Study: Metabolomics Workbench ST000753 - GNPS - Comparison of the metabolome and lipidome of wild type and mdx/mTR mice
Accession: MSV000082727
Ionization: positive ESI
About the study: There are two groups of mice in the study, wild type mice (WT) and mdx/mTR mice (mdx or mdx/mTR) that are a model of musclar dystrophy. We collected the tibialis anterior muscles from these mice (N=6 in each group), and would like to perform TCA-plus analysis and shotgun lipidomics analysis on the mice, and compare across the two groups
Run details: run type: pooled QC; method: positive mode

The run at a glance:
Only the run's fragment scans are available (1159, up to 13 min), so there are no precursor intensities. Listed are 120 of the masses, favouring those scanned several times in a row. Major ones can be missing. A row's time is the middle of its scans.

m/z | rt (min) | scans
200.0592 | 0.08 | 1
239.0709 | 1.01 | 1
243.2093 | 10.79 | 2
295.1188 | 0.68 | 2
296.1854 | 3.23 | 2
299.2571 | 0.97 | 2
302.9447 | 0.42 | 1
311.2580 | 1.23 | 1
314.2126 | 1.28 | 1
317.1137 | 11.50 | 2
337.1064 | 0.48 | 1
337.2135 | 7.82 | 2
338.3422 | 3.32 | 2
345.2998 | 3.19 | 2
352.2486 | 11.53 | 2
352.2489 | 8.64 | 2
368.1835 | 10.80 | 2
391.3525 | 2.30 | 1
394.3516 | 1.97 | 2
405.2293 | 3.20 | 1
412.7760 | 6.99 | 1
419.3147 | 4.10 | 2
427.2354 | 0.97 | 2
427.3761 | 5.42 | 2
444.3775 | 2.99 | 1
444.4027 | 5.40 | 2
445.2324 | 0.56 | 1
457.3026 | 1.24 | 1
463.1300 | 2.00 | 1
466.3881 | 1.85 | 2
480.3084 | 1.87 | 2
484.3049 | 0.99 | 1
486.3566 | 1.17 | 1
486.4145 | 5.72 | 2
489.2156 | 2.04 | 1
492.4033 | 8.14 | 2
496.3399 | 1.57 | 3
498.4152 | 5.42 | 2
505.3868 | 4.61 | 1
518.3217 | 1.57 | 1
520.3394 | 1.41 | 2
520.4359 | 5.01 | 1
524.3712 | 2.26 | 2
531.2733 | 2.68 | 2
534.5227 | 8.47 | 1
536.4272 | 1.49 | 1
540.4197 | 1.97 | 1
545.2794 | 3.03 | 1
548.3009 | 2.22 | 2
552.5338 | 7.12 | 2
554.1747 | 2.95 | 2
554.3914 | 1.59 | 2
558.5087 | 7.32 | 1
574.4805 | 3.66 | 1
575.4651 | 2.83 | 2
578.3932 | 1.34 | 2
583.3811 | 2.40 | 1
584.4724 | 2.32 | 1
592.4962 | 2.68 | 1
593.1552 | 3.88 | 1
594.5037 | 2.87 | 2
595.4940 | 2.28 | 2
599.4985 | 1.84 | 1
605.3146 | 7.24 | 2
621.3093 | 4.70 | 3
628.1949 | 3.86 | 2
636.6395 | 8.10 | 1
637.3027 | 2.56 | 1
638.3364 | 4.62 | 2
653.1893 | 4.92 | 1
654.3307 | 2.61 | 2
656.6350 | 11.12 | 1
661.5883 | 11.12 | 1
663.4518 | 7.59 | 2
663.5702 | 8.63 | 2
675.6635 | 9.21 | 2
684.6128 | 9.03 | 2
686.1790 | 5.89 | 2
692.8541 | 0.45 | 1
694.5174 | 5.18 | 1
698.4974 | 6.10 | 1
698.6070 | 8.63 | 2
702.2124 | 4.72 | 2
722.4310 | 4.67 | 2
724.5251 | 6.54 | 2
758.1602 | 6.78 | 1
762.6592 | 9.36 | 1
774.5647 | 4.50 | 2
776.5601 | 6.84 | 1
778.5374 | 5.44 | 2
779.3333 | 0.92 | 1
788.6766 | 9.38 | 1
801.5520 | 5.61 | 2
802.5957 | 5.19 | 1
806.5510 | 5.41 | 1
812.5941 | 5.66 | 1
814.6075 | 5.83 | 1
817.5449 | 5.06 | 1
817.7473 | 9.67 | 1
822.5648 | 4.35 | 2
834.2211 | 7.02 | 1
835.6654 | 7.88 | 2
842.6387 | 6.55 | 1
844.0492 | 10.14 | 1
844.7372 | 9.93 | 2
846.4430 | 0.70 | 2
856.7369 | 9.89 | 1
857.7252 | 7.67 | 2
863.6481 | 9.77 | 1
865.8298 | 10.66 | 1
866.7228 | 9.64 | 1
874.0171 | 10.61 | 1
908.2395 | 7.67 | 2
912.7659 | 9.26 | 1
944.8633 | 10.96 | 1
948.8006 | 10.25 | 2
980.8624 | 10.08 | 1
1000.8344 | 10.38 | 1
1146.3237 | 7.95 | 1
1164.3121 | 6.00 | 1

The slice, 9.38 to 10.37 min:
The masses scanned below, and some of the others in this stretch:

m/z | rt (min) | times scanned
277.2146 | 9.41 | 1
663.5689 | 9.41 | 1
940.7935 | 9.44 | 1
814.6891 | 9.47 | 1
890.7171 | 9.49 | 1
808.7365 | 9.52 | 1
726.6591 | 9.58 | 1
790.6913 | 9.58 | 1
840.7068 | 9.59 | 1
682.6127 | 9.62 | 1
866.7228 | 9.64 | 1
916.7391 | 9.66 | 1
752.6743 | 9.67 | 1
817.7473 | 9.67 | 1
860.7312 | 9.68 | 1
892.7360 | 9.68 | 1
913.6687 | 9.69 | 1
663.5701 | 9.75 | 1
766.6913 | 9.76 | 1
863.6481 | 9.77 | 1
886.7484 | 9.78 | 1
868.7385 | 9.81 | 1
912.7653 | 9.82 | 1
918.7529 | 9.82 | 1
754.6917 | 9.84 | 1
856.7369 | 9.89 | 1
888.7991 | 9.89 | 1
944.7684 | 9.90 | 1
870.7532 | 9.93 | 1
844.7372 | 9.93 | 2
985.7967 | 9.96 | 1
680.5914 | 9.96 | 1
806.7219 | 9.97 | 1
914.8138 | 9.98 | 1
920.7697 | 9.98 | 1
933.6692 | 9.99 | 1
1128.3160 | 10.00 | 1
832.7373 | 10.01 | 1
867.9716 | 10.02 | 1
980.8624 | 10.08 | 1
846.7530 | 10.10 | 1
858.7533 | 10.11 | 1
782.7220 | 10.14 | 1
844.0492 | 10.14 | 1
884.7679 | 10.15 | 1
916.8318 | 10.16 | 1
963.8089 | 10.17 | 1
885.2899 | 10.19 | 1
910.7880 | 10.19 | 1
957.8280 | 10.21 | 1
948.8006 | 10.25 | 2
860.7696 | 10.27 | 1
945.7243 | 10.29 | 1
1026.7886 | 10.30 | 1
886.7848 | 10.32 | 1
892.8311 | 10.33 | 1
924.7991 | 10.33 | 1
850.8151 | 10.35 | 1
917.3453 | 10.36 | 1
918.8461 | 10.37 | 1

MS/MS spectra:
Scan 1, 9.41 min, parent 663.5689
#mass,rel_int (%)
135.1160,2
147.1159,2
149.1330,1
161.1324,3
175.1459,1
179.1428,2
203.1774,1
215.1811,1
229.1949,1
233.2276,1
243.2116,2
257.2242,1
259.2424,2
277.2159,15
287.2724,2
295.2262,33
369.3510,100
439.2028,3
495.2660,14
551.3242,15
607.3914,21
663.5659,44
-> Likely formula C45H74O3 ([M+H]+, ion C45H75O3+). Likely class: Steroids and steroid derivatives.
Structure candidates for C45H74O3 [M+H]+, most likely first:
  CCCCCc1oc(CCCCCCC(=O)OC2CCC3(C)C(=CCC4C3CCC3(C)C(C(C)CCCC(C)C)CCC43)C2)c(C)c1C: 0.14
  other: 0.86
Assigned peaks:
  277.2159: C18H29O2+
  295.2262: C18H31O3+
  369.3510: C27H45+
  663.5659: C45H75O3+ (precursor)

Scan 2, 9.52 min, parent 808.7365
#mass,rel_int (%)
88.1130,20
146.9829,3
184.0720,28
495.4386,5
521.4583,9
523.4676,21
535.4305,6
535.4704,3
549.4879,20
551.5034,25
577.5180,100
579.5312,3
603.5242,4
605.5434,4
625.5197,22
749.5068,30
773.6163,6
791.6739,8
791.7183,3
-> Formula only (level 4): ion C50H98NO6+; adduct uncertain.
Assigned peaks:
  495.4386: C31H59O4+
  521.4583: C33H61O4+
  549.4879: C35H65O4+
  551.5034: C35H67O4+
  577.5180: C37H69O4+

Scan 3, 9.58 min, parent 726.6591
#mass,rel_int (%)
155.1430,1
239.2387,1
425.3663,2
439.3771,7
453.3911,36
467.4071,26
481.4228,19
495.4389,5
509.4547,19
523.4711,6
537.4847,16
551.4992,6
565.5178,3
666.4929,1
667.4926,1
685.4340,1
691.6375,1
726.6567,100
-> Lipid: TG 41:0 (C44H84O6, [M+NH4]+). Sum composition; the individual chains are not resolved.
Assigned peaks:
  439.3771: C27H51O4+
  453.3911: C28H53O4+
  467.4071: C29H55O4+
  481.4228: C30H57O4+
  495.4389: C31H59O4+
  509.4547: C32H61O4+
  523.4711: C33H63O4+
  537.4847: C34H65O4+
  565.5178: C36H69O4+
  726.6567: C44H88NO6+ (precursor)

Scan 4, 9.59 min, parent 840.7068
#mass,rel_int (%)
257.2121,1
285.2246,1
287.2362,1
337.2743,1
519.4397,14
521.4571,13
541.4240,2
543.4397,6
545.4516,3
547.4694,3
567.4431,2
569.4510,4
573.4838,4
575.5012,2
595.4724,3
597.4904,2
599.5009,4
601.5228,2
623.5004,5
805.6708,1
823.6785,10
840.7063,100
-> Level 3: TG 50:6 | C53H90O6 | [M+NH4]+. Only the total of carbons and double bonds is known.
Assigned peaks:
  257.2121: C15H29O3+
  287.2362: C20H31O+
  337.2743: C21H37O3+
  519.4397: C33H59O4+
  521.4571: C33H61O4+
  541.4240: C35H57O4+
  543.4397: C35H59O4+
  547.4694: C35H63O4+
  567.4431: C37H59O4+
  573.4838: C37H65O4+
  575.5012: C37H67O4+
  595.4724: C39H63O4+
  597.4904: C39H65O4+
  599.5009: C39H67O4+
  623.5004: C41H67O4+
  805.6708: C53H89O5+ loss of H2O + NH3
  823.6785: C53H91O6+ loss of NH3
  840.7063: C53H94NO6+ (precursor)

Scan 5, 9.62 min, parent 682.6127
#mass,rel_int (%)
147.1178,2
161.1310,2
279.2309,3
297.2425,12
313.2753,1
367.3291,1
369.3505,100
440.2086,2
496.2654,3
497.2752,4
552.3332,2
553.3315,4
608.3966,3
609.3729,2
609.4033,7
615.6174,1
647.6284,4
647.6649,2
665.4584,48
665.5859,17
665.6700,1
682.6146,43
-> [M+NH4]+ of CE 18:2;O, C45H76O3.
Assigned peaks:
  297.2425: C18H33O3+
  369.3505: C27H45+
  665.5859: C45H77O3+ loss of NH3
  682.6146: C45H80NO3+ (precursor)

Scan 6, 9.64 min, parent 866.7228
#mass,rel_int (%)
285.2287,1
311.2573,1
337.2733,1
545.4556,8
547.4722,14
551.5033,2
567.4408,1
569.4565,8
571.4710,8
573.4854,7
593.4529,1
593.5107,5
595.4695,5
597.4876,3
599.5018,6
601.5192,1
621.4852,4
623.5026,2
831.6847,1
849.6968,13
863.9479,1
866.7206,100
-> Level 3: TG 52:7 | C55H92O6 | [M+NH4]+. Sum composition; the individual chains are not resolved.
Assigned peaks:
  311.2573: C19H35O3+
  337.2733: C21H37O3+
  545.4556: C35H61O4+
  547.4722: C35H63O4+
  551.5033: C35H67O4+
  567.4408: C37H59O4+
  569.4565: C37H61O4+
  571.4710: C37H63O4+
  573.4854: C37H65O4+
  593.4529: C39H61O4+
  593.5107: C37H69O5+
  595.4695: C39H63O4+
  597.4876: C39H65O4+
  599.5018: C39H67O4+
  601.5192: C39H69O4+
  621.4852: C41H65O4+
  623.5026: C41H67O4+
  831.6847: C55H91O5+ loss of H2O + NH3
  849.6968: C55H93O6+ loss of NH3
  866.7206: C55H96NO6+ (precursor)

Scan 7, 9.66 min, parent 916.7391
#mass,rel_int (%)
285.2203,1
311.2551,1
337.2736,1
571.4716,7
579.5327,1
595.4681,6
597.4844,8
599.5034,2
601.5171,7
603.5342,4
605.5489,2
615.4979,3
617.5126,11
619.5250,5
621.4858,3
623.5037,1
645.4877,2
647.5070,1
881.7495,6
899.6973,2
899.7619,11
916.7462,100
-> Level 3: TG 56:10 | C59H94O6 | [M+NH4]+.
Assigned peaks:
  285.2203: C20H29O+
  337.2736: C21H37O3+
  571.4716: C37H63O4+
  579.5327: C37H71O4+
  595.4681: C39H63O4+
  597.4844: C39H65O4+
  599.5034: C39H67O4+
  601.5171: C39H69O4+
  603.5342: C39H71O4+
  605.5489: C39H73O4+
  615.4979: C39H67O5+
  617.5126: C39H69O5+
  621.4858: C41H65O4+
  623.5037: C41H67O4+
  645.4877: C43H65O4+
  916.7462: C59H98NO6+ (precursor)

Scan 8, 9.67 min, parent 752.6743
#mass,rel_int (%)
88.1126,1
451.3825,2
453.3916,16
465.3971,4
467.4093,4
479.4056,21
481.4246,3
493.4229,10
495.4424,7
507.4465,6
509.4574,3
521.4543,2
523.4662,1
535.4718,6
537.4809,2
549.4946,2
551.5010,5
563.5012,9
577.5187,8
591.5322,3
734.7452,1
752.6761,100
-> triacylglycerol; TG 43:1; C46H86O6; [M+NH4]+.
Assigned peaks:
  88.1126: C5H14N+
  453.3916: C28H53O4+
  467.4093: C29H55O4+
  481.4246: C30H57O4+
  493.4229: C31H57O4+
  495.4424: C31H59O4+
  509.4574: C32H61O4+
  521.4543: C33H61O4+
  535.4718: C34H63O4+
  551.5010: C35H67O4+
  563.5012: C36H67O4+
  577.5187: C37H69O4+
  591.5322: C38H71O4+
  752.6761: C46H90NO6+ (precursor)

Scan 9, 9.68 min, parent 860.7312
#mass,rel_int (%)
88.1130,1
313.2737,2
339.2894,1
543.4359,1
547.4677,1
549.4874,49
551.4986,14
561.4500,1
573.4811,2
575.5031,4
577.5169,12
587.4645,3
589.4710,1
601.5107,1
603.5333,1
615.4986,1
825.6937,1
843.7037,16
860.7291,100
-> Likely formula C53H94O7 ([M+NH4]+, ion C53H98NO7+).
Assigned peaks:
  313.2737: C19H37O3+
  549.4874: C35H65O4+
  575.5031: C37H67O4+
  577.5169: C37H69O4+
  587.4645: C37H63O5+
  843.7037: C53H95O7+ loss of NH3
  860.7291: C53H98NO7+ (precursor)

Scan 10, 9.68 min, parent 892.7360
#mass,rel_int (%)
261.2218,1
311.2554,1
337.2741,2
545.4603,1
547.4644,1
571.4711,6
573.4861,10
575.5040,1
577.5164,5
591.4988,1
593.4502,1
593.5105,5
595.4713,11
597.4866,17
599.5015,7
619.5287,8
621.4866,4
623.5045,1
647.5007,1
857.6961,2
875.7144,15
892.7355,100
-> Level 3: TG 54:8 | C57H94O6 | [M+NH4]+.
Assigned peaks:
  261.2218: C18H29O+
  337.2741: C21H37O3+
  571.4711: C37H63O4+
  573.4861: C37H65O4+
  575.5040: C37H67O4+
  577.5164: C37H69O4+
  591.4988: C37H67O5+
  593.5105: C37H69O5+
  595.4713: C39H63O4+
  597.4866: C39H65O4+
  599.5015: C39H67O4+
  619.5287: C39H71O5+
  621.4866: C41H65O4+
  623.5045: C41H67O4+
  647.5007: C43H67O4+
  857.6961: C57H93O5+ loss of H2O + NH3
  875.7144: C57H95O6+ loss of NH3
  892.7355: C57H98NO6+ (precursor)

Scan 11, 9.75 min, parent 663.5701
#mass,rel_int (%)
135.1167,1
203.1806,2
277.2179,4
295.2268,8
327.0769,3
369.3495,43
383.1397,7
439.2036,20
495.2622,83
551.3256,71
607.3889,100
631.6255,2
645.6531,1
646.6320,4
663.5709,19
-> Ion formula probably C45H75O3+. The call may need more than this one scan.

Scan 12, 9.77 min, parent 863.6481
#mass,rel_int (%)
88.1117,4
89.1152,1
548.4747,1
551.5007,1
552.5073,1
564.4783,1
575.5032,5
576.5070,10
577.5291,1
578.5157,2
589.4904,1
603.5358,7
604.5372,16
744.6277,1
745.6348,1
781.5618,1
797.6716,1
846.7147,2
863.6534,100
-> Ion formula probably C53H92KO6+.
Assigned peaks:
  575.5032: C37H67O4+
  578.5157: C39H71K+•
  603.5358: C39H71O4+
  604.5372: C41H73K+•
  863.6534: C53H92KO6+ (precursor)

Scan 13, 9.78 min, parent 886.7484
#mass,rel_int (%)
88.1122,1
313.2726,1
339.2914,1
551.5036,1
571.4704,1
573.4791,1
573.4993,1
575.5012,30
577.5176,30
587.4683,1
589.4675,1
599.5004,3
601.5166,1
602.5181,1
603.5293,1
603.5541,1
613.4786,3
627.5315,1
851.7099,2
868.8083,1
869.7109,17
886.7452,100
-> Ion formula probably C55H100NO7+.
Assigned peaks:
  551.5036: C35H67O4+
  575.5012: C37H67O4+
  577.5176: C37H69O4+
  587.4683: C37H63O5+
  599.5004: C39H67O4+
  601.5166: C39H69O4+
  613.4786: C39H65O5+
  851.7099: C55H95O6+ loss of H2O + NH3
  886.7452: C55H100NO7+ (precursor)

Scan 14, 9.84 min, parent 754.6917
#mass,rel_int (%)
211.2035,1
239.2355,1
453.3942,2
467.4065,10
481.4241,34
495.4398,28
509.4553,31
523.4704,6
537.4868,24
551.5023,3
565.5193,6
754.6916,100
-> triacylglycerol; TG 43:0; C46H88O6; [M+NH4]+.
Assigned peaks:
  453.3942: C28H53O4+
  467.4065: C29H55O4+
  481.4241: C30H57O4+
  495.4398: C31H59O4+
  509.4553: C32H61O4+
  523.4704: C33H63O4+
  537.4868: C34H65O4+
  551.5023: C35H67O4+
  565.5193: C36H69O4+
  754.6916: C46H92NO6+ (precursor)

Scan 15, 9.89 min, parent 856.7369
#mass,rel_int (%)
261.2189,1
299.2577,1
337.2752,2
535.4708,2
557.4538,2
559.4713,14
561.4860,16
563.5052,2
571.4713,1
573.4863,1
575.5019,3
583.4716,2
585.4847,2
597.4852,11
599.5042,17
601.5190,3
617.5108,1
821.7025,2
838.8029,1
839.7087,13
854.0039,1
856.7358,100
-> triacylglycerol; TG 51:5; C54H94O6; [M+NH4]+.
Assigned peaks:
  299.2577: C18H35O3+
  535.4708: C34H63O4+
  557.4538: C36H61O4+
  559.4713: C36H63O4+
  561.4860: C36H65O4+
  571.4713: C37H63O4+
  573.4863: C37H65O4+
  575.5019: C37H67O4+
  583.4716: C38H63O4+
  585.4847: C38H65O4+
  597.4852: C39H65O4+
  599.5042: C39H67O4+
  601.5190: C39H69O4+
  617.5108: C39H69O5+
  821.7025: C54H93O5+ loss of H2O + NH3
  839.7087: C54H95O6+ loss of NH3
  856.7358: C54H98NO6+ (precursor)

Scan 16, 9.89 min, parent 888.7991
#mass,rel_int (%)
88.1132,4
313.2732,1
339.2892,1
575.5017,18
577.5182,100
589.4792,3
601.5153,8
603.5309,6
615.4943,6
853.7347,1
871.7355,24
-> Likely formula C56H102O6 ([M+NH4]+, ion C56H106NO6+).
Assigned peaks:
  575.5017: C37H67O4+
  577.5182: C37H69O4+
  601.5153: C39H69O4+
  603.5309: C39H71O4+

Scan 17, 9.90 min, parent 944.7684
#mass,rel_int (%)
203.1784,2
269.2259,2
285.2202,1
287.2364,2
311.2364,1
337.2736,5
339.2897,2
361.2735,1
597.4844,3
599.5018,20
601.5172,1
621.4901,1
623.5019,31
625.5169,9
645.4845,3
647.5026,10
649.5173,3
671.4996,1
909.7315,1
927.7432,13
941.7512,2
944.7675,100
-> [M+NH4]+ of TG 58:10, C61H98O6 (rule-based lipid annotation).
Assigned peaks:
  203.1784: C15H23+
  269.2259: C20H29+
  287.2364: C20H31O+
  337.2736: C21H37O3+
  339.2897: C21H39O3+
  597.4844: C39H65O4+
  599.5018: C39H67O4+
  621.4901: C41H65O4+
  623.5019: C41H67O4+
  625.5169: C41H69O4+
  645.4845: C43H65O4+
  647.5026: C43H67O4+
  649.5173: C43H69O4+
  927.7432: C61H99O6+ loss of NH3
  944.7675: C61H102NO6+ (precursor)

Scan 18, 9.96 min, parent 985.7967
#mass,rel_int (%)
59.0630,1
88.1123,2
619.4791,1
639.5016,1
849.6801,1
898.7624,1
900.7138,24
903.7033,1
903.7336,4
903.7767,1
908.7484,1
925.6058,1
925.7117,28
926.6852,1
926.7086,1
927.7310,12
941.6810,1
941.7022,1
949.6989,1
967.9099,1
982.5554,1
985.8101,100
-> Composition C63H105N2O6+; not identified further. Another ion of the same compound would help confirm this.
Assigned peaks:
  88.1123: C5H14N+
  903.7336: C61H95N2O3+
  925.7117: C60H95NO6+•
  927.7310: C60H97NO6+•

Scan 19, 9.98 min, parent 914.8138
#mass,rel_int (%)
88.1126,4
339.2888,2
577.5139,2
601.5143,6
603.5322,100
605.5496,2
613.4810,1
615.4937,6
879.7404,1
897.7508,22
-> Likely formula C58H104O6 ([M+NH4]+, ion C58H108NO6+). Likely class: Glycerolipids.
Assigned peaks:
  603.5322: C39H71O4+

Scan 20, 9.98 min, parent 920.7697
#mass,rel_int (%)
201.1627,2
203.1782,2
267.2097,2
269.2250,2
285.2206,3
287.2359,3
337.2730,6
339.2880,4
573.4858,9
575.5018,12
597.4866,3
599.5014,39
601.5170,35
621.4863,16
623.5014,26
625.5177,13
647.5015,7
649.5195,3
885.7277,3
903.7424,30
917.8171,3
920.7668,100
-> Lipid: TG 56:8 (C59H98O6, [M+NH4]+).
Assigned peaks:
  201.1627: C15H21+
  203.1782: C15H23+
  267.2097: C20H27+
  269.2250: C20H29+
  285.2206: C20H29O+
  287.2359: C20H31O+
  337.2730: C21H37O3+
  339.2880: C21H39O3+
  573.4858: C37H65O4+
  575.5018: C37H67O4+
  597.4866: C39H65O4+
  599.5014: C39H67O4+
  601.5170: C39H69O4+
  621.4863: C41H65O4+
  623.5014: C41H67O4+
  625.5177: C41H69O4+
  647.5015: C43H67O4+
  649.5195: C43H69O4+
  885.7277: C59H97O5+ loss of H2O + NH3
  903.7424: C59H99O6+ loss of NH3
  920.7668: C59H102NO6+ (precursor)

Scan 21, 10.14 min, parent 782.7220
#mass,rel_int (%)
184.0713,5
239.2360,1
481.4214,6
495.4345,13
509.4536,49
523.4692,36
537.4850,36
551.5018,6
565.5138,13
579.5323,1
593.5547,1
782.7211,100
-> [M+NH4]+ of TG 45:0, C48H92O6 (rule-based lipid annotation).
Assigned peaks:
  509.4536: C32H61O4+
  523.4692: C33H63O4+
  537.4850: C34H65O4+
  551.5018: C35H67O4+
  782.7211: C48H96NO6+ (precursor)

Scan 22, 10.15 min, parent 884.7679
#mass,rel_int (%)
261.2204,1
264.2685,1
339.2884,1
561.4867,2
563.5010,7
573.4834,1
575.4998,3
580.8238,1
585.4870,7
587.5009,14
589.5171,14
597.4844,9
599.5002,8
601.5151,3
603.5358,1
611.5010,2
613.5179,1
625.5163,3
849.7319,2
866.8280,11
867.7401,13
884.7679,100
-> Lipid: TG 53:5 (C56H98O6, [M+NH4]+).
Assigned peaks:
  261.2204: C18H29O+
  264.2685: C18H34N+
  339.2884: C21H39O3+
  561.4867: C36H65O4+
  563.5010: C36H67O4+
  575.4998: C37H67O4+
  585.4870: C38H65O4+
  587.5009: C38H67O4+
  589.5171: C38H69O4+
  597.4844: C39H65O4+
  599.5002: C39H67O4+
  601.5151: C39H69O4+
  603.5358: C39H71O4+
  611.5010: C40H67O4+
  613.5179: C40H69O4+
  625.5163: C41H69O4+
  849.7319: C56H97O5+ loss of H2O + NH3
  867.7401: C56H99O6+ loss of NH3
  884.7679: C56H102NO6+ (precursor)

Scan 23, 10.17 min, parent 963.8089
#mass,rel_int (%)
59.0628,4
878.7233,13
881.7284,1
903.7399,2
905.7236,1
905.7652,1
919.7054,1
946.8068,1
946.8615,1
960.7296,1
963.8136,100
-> Composition C61H107N2O6+; not identified further. Another ion of the same compound would help confirm this.
Assigned peaks:
  878.7233: C56H96NO6+ loss of C5H11N
  881.7284: C55H97N2O6+ loss of C6H10
  903.7399: C59H99O6+ loss of C2H8N2
  905.7652: C58H101N2O5+ loss of C3H6O
  963.8136: C61H107N2O6+ (precursor)

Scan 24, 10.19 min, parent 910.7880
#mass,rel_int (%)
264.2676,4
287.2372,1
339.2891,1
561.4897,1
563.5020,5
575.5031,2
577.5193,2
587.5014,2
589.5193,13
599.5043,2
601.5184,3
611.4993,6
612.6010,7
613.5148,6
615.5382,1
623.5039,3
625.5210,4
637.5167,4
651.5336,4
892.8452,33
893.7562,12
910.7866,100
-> Composition C58H104NO6+; not identified further. Likely class: Glycerolipids.
Assigned peaks:
  264.2676: C18H34N+
  563.5020: C36H67O4+
  575.5031: C37H67O4+
  577.5193: C37H69O4+
  587.5014: C38H67O4+
  589.5193: C38H69O4+
  599.5043: C39H67O4+
  601.5184: C39H69O4+
  611.4993: C40H67O4+
  613.5148: C40H69O4+
  623.5039: C41H67O4+
  625.5210: C41H69O4+
  637.5167: C42H69O4+
  651.5336: C43H71O4+
  893.7562: C58H101O6+ loss of NH3
  910.7866: C58H104NO6+ (precursor)

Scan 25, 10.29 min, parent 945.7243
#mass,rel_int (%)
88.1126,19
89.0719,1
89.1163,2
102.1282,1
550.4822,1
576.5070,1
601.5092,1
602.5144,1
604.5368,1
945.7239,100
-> Ion formula probably C59H102KO6+. Another ion of the same compound would help confirm this.

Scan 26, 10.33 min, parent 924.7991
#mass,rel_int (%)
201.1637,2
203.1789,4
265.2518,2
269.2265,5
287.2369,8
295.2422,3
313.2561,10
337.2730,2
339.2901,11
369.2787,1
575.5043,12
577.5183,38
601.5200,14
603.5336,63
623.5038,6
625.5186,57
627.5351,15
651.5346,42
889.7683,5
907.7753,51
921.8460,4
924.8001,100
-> Level 3: TG 56:6 | C59H102O6 | [M+NH4]+.
Assigned peaks:
  203.1789: C15H23+
  269.2265: C20H29+
  287.2369: C20H31O+
  295.2422: C22H31+
  339.2901: C21H39O3+
  575.5043: C37H67O4+
  577.5183: C37H69O4+
  601.5200: C39H69O4+
  603.5336: C39H71O4+
  623.5038: C41H67O4+
  625.5186: C41H69O4+
  627.5351: C41H71O4+
  651.5346: C43H71O4+
  889.7683: C59H101O5+ loss of H2O + NH3
  907.7753: C59H103O6+ loss of NH3
  924.8001: C59H106NO6+ (precursor)

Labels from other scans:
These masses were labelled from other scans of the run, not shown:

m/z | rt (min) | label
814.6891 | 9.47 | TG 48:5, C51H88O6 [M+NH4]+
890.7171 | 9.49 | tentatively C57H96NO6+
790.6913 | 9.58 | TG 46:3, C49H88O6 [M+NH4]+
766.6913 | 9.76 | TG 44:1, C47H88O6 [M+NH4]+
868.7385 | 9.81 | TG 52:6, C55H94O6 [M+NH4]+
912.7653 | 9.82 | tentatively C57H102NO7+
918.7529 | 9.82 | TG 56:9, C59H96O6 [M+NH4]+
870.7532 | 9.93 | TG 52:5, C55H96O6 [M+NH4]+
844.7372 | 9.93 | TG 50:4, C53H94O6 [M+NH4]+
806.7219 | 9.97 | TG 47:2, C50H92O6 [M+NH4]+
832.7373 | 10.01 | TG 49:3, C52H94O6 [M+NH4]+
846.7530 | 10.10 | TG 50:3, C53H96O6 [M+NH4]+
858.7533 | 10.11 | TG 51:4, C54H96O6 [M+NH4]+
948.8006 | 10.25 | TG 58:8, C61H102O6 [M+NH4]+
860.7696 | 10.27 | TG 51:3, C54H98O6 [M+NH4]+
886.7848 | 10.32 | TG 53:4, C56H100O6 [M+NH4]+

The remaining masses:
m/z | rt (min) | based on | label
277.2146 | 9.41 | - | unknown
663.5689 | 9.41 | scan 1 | probably C45H74O3 [M+H]+
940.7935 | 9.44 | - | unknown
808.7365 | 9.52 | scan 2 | C50H98NO6+
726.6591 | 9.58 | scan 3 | TG 41:0, C44H84O6 [M+NH4]+
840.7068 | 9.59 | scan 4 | TG 50:6, C53H90O6 [M+NH4]+
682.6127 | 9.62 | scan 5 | CE 18:2;O, C45H76O3 [M+NH4]+
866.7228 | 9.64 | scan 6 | TG 52:7, C55H92O6 [M+NH4]+
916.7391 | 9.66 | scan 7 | TG 56:10, C59H94O6 [M+NH4]+
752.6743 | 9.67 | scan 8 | TG 43:1, C46H86O6 [M+NH4]+
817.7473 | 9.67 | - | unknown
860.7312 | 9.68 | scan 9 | probably C53H94O7 [M+NH4]+
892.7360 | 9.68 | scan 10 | TG 54:8, C57H94O6 [M+NH4]+
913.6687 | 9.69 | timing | probably [M+K]+ of the molecule that gives 892.7360 (TG 54:8)
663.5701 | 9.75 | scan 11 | tentatively C45H75O3+
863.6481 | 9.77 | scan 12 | tentatively C53H92KO6+
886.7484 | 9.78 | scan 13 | tentatively C55H100NO7+
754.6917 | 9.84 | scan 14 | TG 43:0, C46H88O6 [M+NH4]+
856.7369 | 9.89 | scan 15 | TG 51:5, C54H94O6 [M+NH4]+
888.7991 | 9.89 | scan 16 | probably C56H102O6 [M+NH4]+
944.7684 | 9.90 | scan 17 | TG 58:10, C61H98O6 [M+NH4]+
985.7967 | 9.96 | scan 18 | probably C63H105N2O6+
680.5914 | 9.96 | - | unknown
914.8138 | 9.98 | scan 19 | probably C58H104O6 [M+NH4]+
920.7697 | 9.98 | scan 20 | TG 56:8, C59H98O6 [M+NH4]+
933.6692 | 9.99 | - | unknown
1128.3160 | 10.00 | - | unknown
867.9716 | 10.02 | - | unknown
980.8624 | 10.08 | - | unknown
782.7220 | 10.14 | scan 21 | TG 45:0, C48H92O6 [M+NH4]+
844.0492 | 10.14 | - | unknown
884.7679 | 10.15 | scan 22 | TG 53:5, C56H98O6 [M+NH4]+
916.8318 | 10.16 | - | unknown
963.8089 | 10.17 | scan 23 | probably C61H107N2O6+
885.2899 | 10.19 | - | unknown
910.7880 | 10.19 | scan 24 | C58H104NO6+
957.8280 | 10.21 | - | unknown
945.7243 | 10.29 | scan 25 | tentatively C59H102KO6+
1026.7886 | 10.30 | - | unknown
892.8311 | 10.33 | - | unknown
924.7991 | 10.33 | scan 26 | TG 56:6, C59H102O6 [M+NH4]+
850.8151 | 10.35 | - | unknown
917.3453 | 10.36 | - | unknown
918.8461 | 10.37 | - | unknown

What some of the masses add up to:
- At 9.68 min, 2 masses probably come from one molecule, TG 54:8 (C57H94O6): 892.7360 [M+NH4]+ and 913.6687 [M+K]+.